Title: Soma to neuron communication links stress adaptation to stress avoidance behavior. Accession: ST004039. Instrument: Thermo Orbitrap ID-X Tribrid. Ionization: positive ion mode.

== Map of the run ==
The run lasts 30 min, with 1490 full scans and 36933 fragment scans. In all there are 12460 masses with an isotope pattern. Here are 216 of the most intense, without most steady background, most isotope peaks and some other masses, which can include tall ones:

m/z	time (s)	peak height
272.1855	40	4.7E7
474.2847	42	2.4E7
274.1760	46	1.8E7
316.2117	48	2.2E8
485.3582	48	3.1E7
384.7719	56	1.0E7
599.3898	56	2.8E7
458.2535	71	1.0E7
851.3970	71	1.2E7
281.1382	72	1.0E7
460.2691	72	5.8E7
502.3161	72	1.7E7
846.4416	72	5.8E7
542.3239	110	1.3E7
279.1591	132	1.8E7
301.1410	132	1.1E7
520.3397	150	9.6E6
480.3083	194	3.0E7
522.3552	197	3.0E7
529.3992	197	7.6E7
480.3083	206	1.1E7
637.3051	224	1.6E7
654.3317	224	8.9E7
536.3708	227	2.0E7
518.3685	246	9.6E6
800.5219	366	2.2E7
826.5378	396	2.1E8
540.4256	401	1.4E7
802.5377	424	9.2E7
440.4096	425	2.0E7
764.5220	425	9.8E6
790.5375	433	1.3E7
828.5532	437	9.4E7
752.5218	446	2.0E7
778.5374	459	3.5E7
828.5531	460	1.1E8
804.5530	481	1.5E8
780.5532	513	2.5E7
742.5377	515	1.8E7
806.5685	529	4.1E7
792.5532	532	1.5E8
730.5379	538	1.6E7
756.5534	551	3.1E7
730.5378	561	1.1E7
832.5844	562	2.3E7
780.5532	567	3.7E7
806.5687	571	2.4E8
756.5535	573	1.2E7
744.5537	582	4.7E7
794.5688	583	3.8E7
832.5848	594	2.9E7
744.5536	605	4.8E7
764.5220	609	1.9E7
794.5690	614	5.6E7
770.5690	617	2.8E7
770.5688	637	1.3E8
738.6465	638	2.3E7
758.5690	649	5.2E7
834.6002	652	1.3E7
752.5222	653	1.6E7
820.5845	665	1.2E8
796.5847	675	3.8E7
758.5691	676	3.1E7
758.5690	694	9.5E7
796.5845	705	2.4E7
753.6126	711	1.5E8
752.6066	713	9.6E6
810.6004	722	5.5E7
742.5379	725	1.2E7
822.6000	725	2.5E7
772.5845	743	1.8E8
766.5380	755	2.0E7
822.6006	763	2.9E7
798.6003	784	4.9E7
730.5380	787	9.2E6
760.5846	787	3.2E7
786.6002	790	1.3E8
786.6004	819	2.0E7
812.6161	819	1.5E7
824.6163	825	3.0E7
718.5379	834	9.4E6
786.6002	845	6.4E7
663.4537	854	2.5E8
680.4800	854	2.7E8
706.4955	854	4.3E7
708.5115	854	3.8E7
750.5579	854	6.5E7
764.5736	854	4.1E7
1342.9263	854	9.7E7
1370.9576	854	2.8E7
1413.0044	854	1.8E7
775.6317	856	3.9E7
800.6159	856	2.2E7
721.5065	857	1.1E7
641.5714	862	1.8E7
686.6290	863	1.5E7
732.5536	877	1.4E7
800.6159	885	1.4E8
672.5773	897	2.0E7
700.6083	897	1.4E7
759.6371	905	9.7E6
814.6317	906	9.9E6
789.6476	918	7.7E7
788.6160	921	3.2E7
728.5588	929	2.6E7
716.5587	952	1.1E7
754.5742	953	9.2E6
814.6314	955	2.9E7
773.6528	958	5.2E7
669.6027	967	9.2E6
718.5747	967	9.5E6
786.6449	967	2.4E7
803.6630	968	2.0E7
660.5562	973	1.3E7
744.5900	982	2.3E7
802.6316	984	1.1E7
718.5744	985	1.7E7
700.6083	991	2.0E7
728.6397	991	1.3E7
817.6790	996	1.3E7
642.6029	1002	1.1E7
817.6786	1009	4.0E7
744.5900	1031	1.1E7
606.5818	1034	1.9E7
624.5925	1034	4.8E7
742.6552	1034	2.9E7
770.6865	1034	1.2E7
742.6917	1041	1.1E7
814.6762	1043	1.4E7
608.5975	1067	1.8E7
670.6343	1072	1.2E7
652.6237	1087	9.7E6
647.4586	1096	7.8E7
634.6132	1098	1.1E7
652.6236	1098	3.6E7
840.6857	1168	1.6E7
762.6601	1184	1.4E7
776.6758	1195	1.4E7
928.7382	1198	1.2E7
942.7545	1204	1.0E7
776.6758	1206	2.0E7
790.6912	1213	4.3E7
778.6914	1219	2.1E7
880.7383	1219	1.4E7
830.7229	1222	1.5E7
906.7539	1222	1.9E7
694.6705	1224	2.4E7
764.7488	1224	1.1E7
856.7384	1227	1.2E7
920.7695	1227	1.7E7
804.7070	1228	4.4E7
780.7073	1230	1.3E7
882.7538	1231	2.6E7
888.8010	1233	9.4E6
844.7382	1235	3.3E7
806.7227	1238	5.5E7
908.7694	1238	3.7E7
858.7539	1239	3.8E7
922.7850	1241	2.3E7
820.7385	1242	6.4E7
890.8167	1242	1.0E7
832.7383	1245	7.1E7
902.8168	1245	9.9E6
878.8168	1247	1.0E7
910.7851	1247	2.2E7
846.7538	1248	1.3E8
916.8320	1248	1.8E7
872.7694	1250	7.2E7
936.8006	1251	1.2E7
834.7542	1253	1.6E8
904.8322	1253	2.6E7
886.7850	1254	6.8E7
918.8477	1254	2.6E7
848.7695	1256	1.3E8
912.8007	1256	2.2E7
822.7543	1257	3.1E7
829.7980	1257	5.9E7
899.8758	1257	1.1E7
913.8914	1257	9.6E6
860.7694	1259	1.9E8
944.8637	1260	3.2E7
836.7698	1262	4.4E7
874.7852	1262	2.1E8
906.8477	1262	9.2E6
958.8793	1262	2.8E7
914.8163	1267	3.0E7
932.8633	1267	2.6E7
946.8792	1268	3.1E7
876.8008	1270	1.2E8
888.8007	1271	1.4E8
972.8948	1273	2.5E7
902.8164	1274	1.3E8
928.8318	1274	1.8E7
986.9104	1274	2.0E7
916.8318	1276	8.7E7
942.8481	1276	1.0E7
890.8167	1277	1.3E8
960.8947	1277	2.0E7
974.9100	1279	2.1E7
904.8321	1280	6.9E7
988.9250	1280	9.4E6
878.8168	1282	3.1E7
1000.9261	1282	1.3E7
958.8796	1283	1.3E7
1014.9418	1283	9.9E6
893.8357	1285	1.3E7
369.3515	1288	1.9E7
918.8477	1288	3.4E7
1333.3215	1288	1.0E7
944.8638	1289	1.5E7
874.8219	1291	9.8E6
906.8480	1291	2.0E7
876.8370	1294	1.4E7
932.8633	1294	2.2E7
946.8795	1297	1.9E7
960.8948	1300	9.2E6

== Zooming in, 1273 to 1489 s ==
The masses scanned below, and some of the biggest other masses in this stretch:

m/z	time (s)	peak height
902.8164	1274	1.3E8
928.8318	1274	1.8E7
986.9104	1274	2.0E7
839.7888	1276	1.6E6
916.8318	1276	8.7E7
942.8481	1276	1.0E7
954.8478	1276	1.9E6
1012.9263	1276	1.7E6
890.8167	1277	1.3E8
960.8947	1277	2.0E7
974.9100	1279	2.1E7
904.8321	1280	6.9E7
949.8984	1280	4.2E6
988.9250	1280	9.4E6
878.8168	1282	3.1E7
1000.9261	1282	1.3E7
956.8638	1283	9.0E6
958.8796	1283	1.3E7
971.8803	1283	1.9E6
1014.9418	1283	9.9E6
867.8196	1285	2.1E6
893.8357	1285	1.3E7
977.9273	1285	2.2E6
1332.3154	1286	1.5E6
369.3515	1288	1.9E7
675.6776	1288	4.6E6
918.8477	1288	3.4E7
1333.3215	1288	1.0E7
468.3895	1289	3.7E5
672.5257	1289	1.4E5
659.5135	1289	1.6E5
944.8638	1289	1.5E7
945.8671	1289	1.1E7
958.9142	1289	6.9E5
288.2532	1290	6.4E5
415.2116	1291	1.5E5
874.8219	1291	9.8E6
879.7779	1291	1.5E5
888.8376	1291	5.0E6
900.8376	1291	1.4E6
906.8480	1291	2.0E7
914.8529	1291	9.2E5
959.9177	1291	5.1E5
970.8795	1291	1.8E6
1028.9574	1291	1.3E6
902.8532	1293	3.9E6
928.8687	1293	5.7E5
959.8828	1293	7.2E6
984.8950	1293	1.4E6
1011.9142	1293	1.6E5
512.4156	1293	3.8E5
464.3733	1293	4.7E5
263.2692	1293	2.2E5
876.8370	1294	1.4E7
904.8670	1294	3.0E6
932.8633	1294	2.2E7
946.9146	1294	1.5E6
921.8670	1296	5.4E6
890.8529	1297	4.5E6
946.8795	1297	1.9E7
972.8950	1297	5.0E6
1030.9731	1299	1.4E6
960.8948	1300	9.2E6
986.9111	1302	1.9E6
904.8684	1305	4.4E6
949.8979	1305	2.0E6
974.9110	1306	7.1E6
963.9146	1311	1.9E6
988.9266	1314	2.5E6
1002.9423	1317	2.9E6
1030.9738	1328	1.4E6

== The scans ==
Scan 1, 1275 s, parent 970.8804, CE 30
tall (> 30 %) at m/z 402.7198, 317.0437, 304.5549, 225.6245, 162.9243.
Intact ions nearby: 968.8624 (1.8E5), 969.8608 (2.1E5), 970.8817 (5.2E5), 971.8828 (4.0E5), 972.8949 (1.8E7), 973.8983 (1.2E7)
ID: Ion formula probably C62H116NO6+. Much of the strong signal is not assigned to this ion.

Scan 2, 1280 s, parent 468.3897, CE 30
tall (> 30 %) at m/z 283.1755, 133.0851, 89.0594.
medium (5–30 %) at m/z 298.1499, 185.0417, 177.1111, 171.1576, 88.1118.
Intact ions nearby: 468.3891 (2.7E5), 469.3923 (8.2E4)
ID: The ion is C24H54NO7+.
Annotated peaks:
- 283.1755 C12H27O7+

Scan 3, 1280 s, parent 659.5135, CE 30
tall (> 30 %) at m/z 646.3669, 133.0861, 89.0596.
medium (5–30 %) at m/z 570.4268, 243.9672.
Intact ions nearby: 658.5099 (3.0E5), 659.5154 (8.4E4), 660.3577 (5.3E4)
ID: Ion C33H72NO11+, likely [M+NH4]+ of C33H68O11; structure open. What was isolated is the M+1 isotope of that ion.

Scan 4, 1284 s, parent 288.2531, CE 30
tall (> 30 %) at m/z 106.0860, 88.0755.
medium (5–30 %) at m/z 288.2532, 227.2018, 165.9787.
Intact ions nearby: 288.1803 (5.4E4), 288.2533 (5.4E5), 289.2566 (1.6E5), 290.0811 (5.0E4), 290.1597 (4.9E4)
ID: [M+H]+ of C16H33NO3: Lauryl diethanolamide, CCCCCCCCCCCC(=O)N(CCO)CCO, or an isomer much like it.
Candidates for C16H33NO3 [M+H]+, with the chance of each:
- Lauryl diethanolamide, CCCCCCCCCCCC(=O)N(CCO)CCO: 0.16
- something else: 0.84
Annotated peaks:
- 88.0755 C4H10NO+
- 106.0860 C4H12NO2+
- 288.2532 precursor

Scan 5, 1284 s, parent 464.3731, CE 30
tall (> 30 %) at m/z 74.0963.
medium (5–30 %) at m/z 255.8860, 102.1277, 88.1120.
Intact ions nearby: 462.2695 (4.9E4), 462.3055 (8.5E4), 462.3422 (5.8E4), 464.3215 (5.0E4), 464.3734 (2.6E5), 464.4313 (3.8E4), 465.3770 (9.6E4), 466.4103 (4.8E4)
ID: The ion is C28H50NO4+.
Annotated peaks:
- 74.0963 C4H12N+
- 88.1120 C5H14N+
- 102.1277 C6H16N+

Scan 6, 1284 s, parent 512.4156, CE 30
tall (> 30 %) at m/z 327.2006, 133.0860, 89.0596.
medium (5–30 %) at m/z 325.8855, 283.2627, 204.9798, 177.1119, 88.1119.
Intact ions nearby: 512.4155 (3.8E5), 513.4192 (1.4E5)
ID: Ion C26H58NO8+, likely [M+NH4]+ of C26H54O8; structure open. Class: Organooxygen compounds.
Annotated peaks:
- 89.0596 C4H9O2+
- 133.0860 C6H13O3+
- 177.1119 C8H17O4+
- 327.2006 C14H31O8+

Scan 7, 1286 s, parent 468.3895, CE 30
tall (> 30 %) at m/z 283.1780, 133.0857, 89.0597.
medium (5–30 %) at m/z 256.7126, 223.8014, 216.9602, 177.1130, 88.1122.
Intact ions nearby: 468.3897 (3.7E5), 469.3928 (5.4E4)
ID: The ion is C24H54NO7+.

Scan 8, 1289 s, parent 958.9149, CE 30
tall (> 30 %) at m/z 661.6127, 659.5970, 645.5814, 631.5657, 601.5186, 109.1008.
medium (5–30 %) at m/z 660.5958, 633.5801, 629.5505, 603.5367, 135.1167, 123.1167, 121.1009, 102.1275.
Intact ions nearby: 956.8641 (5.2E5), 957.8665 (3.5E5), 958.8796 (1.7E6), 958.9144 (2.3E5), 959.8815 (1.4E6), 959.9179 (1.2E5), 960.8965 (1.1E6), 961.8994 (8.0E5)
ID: Fragments with one fitting formula: 135.1167 C10H15+, 123.1167 C9H15+, 121.1009 C9H13+, 109.1008 C8H13+, 102.1275 C6H16N+. No confident formula. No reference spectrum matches. The spectrum may be mixed.

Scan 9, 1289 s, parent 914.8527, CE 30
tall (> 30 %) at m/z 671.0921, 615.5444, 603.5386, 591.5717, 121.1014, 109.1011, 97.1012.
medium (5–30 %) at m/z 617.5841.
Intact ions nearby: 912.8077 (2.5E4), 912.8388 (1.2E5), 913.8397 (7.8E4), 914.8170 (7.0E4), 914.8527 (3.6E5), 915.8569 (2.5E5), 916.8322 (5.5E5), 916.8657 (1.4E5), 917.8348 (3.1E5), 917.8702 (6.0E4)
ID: Ion formula probably C59H112NO5+.
Annotated peaks:
- 97.1012 C7H13+
- 109.1011 C8H13+
- 121.1014 C9H13+
- 591.5717 C39H75O3+
- 617.5841 C41H77O3+

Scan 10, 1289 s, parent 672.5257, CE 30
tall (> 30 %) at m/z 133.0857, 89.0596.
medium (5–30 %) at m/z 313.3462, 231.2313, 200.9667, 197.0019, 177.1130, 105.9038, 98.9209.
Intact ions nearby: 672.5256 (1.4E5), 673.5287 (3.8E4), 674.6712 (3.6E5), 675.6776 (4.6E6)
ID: Ion C34H74NO11+, likely [M+NH4]+ of C34H70O11; structure open.
Candidates for C34H70O11 [M+NH4]+, with the chance of each:
- CCCCCCCCCCCCCCOCCOCCOCCOCCOCCOCCOCCOCCOCCOCCO: 0.35
- something else: 0.65
Annotated peaks:
- 89.0596 C4H9O2+
- 133.0857 C6H13O3+
- 231.2313 C14H31O2+
- 313.3462 C21H45O+

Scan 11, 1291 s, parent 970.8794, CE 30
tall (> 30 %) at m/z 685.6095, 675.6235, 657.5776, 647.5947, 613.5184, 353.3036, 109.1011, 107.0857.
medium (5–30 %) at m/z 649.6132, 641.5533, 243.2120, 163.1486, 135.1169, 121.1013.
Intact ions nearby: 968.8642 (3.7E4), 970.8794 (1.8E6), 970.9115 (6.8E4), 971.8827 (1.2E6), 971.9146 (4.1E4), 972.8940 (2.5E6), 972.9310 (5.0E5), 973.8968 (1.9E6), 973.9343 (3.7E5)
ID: Level 3: TG 59:4 | C62H112O6 | [M+NH4]+. Sum composition; the individual chains are not resolved.
Annotated peaks:
- 107.0857 C8H11+
- 109.1011 C8H13+
- 121.1013 C9H13+
- 135.1169 C10H15+
- 163.1486 C12H19+
- 353.3036 C22H41O3+
- 613.5184 C40H69O4+
- 647.5947 C42H79O4+
- 649.6132 C42H81O4+

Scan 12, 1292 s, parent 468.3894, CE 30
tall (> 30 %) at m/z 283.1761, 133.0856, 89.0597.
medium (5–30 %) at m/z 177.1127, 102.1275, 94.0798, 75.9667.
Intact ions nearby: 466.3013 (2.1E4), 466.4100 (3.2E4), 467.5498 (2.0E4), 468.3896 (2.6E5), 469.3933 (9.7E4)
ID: The ion is C24H54NO7+.

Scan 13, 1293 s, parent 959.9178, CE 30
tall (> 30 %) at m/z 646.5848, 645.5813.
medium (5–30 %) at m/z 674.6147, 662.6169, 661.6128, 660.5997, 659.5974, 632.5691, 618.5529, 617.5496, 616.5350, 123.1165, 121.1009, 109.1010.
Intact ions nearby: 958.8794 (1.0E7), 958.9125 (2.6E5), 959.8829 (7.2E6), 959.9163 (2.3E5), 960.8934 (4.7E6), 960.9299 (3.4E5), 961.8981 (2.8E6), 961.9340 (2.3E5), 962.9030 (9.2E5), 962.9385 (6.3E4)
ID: Fragments with one fitting formula: 123.1165 C9H15+, 121.1009 C9H13+, 109.1010 C8H13+. No confident formula. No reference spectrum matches. The spectrum may be mixed.

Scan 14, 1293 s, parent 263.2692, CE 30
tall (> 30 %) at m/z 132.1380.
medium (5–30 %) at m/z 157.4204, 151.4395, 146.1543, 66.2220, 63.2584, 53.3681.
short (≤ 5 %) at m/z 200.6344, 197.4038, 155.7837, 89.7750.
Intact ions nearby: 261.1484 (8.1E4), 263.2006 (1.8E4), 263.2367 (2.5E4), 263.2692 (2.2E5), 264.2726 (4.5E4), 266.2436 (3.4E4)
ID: Ion formula probably C14H35N2O2+. This scan alone may not settle the call.
Annotated peaks:
- 132.1380 C7H18NO+
- 146.1543 C8H20NO+

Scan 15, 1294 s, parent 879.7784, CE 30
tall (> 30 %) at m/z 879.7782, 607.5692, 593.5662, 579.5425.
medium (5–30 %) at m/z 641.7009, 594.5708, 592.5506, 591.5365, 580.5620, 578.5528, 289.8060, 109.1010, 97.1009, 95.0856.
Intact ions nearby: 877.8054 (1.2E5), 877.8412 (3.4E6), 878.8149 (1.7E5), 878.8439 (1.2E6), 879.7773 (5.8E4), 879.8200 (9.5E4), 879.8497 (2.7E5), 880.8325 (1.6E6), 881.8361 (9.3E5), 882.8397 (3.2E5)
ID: Ion formula probably C56H104NaO5+. Another ion of the same compound would help confirm this. The spectrum may be mixed.

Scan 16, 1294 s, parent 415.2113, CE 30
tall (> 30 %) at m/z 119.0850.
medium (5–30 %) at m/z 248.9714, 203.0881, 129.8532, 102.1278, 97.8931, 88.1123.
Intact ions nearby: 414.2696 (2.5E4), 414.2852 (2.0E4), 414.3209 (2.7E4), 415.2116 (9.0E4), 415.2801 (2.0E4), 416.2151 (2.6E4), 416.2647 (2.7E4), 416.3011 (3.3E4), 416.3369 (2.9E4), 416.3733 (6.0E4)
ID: Ion formula probably C24H31O6+. This scan alone may not settle the call.
Candidates, with the chance of each:
- Schizandrin, COc1cc2c(c(OC)c1OC)-c1c(cc(OC)c(OC)c1OC)CC(C)(O)C(C)C2 as [M+H-H2O]+: 0.25
- Dimethyldibenzylidene sorbitol, Cc1ccc(C2OC3COC(c4ccc(C)c(C)c4)OC3C(C(O)CO)O2)cc1C as [M+H]+: 0.03
- something else: 0.72
Annotated peaks:
- 119.0850 C9H11+

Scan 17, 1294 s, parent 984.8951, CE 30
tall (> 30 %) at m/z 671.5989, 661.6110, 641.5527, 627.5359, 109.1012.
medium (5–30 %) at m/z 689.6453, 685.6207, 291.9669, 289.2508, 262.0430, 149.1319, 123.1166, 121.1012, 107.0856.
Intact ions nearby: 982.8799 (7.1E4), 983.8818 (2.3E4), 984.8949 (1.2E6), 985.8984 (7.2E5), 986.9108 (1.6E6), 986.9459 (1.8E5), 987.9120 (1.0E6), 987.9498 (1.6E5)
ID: The ion is C63H118NO6+. Class: Glycerolipids.
Annotated peaks:
- 107.0856 C8H11+
- 109.1012 C8H13+
- 121.1012 C9H13+
- 123.1166 C9H15+
- 149.1319 C11H17+
- 661.6110 C43H81O4+

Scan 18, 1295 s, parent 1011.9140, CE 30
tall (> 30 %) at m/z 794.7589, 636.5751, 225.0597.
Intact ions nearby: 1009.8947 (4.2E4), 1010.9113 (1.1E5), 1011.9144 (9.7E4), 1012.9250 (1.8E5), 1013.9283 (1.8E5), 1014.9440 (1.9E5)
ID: Ion formula probably C65H120NO6+. What was isolated is the M+1 isotope of that ion.

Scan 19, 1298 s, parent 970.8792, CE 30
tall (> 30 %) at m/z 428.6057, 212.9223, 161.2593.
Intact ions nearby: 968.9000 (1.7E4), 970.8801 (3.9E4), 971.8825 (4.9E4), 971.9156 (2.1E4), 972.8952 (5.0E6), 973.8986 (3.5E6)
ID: Ion formula probably C62H116NO6+. This scan alone may not settle the call. Much of the strong signal is not assigned to this ion.

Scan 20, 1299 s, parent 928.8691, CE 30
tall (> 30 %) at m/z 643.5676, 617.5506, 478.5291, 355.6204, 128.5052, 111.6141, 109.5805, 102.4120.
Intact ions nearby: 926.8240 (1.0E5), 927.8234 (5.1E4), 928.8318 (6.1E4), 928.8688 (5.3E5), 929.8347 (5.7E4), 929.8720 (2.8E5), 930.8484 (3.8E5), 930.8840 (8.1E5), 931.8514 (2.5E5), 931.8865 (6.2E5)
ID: Ion formula probably C60H114NO5+. This scan alone may not settle the call. Much of the strong signal is not assigned to this ion.

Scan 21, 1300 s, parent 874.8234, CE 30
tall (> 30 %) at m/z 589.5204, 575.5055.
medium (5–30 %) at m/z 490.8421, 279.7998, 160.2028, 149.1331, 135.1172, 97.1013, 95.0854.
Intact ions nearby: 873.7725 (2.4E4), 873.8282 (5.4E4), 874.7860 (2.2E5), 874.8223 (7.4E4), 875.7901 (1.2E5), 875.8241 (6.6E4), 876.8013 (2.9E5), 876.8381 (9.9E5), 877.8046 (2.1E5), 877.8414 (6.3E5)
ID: Fragments with one fitting formula: 97.1013 C7H13+, 95.0854 C7H11+. No confident formula. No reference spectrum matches. The spectrum may be mixed.

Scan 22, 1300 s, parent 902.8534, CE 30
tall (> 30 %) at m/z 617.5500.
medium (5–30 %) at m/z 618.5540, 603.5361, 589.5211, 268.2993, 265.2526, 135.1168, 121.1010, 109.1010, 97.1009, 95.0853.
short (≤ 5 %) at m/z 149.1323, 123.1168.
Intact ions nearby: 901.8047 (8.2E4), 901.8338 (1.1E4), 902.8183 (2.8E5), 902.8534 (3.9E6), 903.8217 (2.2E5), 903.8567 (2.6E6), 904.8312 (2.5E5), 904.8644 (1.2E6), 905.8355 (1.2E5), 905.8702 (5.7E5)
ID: Ion formula probably C58H112NO5+.
Annotated peaks:
- 95.0853 C7H11+
- 97.1009 C7H13+
- 109.1010 C8H13+
- 121.1010 C9H13+
- 135.1168 C10H15+
- 265.2526 C18H33O+
- 268.2993 C18H38N+
- 617.5500 C40H73O4+

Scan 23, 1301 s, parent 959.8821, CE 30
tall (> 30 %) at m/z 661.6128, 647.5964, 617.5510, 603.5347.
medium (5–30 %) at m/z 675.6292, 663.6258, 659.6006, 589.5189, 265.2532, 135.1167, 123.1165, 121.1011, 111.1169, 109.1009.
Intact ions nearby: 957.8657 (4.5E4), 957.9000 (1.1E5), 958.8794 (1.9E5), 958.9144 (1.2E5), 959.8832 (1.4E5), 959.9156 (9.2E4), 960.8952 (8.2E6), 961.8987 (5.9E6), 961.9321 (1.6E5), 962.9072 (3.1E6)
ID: Ion formula probably C61H116NO6+.

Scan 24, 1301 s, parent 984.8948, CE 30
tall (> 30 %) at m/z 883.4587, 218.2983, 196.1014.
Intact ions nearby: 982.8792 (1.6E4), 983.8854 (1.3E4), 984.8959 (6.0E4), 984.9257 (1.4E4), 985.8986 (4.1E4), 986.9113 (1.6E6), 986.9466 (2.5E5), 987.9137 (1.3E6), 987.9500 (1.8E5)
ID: Ion formula probably C63H118NO6+. This scan alone may not settle the call. Much of the strong signal is not assigned to this ion.

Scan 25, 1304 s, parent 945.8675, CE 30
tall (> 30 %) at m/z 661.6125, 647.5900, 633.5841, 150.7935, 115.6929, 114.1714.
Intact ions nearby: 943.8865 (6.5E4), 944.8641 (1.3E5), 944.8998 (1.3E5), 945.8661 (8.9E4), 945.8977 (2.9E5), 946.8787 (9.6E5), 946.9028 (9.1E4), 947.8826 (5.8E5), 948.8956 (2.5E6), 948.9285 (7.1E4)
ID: The ion is C60H114NO6+. What was isolated is the M+1 isotope of that ion. The spectrum may be mixed.

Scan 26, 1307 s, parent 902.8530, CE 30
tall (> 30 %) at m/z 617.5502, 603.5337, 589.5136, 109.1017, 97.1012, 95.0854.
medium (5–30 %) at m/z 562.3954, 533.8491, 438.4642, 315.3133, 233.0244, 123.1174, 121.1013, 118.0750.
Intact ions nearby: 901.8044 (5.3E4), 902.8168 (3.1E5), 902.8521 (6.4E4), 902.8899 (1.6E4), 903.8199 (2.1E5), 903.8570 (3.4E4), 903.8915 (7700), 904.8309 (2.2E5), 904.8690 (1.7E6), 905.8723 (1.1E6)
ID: Ion formula probably C58H112NO5+. The spectrum may be mixed.
Annotated peaks:
- 95.0854 C7H11+
- 97.1012 C7H13+
- 109.1017 C8H13+
- 121.1013 C9H13+
- 123.1174 C9H15+
- 603.5337 C39H71O4+
- 617.5502 C40H73O4+

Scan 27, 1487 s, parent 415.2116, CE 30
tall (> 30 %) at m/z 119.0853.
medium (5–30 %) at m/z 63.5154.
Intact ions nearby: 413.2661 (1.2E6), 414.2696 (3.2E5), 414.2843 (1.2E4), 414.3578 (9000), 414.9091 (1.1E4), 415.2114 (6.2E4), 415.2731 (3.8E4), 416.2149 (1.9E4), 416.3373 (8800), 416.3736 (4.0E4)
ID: The ion is C24H31O6+. This scan alone may not settle the call.
Candidates, with the chance of each:
- Schizandrin, COc1cc2c(c(OC)c1OC)-c1c(cc(OC)c(OC)c1OC)CC(C)(O)C(C)C2 as [M+H-H2O]+: 0.21
- Dimethyldibenzylidene sorbitol, Cc1ccc(C2OC3COC(c4ccc(C)c(C)c4)OC3C(C(O)CO)O2)cc1C as [M+H]+: 0.04
- something else: 0.75
Annotated peaks:
- 119.0853 C9H11+

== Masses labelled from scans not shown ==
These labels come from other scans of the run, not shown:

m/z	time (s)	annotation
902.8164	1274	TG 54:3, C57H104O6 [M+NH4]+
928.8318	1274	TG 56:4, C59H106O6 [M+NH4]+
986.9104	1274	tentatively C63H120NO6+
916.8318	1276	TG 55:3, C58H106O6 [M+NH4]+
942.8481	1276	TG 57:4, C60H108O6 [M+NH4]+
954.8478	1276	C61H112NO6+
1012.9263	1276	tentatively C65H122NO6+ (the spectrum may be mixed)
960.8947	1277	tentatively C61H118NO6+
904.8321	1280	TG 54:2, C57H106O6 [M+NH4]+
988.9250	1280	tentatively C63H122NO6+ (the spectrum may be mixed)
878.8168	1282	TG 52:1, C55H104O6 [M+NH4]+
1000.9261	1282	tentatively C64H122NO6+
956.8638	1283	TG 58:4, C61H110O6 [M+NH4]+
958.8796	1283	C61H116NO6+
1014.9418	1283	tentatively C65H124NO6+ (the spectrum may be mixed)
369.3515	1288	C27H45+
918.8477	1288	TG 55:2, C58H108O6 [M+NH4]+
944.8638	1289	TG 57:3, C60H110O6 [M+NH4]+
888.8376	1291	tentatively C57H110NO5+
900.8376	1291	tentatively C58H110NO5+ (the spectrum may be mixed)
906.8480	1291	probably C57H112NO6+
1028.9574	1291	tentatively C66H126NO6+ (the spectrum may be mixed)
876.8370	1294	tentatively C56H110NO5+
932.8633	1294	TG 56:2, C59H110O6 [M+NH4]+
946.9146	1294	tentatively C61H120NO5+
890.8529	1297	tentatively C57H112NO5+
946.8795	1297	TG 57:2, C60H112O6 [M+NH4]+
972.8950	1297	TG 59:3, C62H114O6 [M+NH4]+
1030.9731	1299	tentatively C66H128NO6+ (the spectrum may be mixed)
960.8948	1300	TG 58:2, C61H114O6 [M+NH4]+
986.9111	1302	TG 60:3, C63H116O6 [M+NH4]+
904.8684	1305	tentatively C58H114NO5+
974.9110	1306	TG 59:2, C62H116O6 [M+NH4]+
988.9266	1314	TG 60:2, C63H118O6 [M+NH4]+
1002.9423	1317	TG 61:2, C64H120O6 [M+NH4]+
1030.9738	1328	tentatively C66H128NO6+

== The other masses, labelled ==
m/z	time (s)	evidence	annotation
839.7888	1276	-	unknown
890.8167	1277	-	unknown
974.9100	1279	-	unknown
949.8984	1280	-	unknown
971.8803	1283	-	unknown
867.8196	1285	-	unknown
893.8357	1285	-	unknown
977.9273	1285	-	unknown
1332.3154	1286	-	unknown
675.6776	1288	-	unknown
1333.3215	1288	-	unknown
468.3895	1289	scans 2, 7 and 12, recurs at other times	C24H54NO7+ (perhaps background, or a peak's tail)
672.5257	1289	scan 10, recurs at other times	probably C34H70O11 [M+NH4]+ (perhaps background, or a peak's tail)
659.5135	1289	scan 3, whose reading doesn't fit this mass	unknown
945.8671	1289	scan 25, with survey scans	probably an isotope peak of 944.8638
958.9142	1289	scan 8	unknown
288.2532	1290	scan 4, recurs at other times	Lauryl diethanolamide or an isomer, C16H33NO3 [M+H]+, usually a lab contaminant (perhaps background, or a peak's tail)
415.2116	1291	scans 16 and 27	tentatively C24H31O6+
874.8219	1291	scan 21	unknown
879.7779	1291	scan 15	tentatively C56H104NaO5+ (the spectrum may be mixed)
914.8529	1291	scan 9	tentatively C59H112NO5+
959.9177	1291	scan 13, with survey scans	probably an isotope peak of 958.9142
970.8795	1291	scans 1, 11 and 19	TG 59:4, C62H112O6 [M+NH4]+
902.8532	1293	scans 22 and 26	tentatively C58H112NO5+
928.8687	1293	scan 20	tentatively C60H114NO5+ (the spectrum may be mixed)
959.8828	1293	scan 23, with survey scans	probably an isotope peak of 958.8795
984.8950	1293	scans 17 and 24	C63H118NO6+
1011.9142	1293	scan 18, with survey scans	probably an isotope peak of 1010.9110
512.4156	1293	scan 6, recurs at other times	probably C26H54O8 [M+NH4]+ (perhaps background, or a peak's tail)
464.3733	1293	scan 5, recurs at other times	C28H50NO4+ (perhaps background, or a peak's tail)
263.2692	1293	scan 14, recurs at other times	tentatively C14H35N2O2+ (perhaps background, or a peak's tail)
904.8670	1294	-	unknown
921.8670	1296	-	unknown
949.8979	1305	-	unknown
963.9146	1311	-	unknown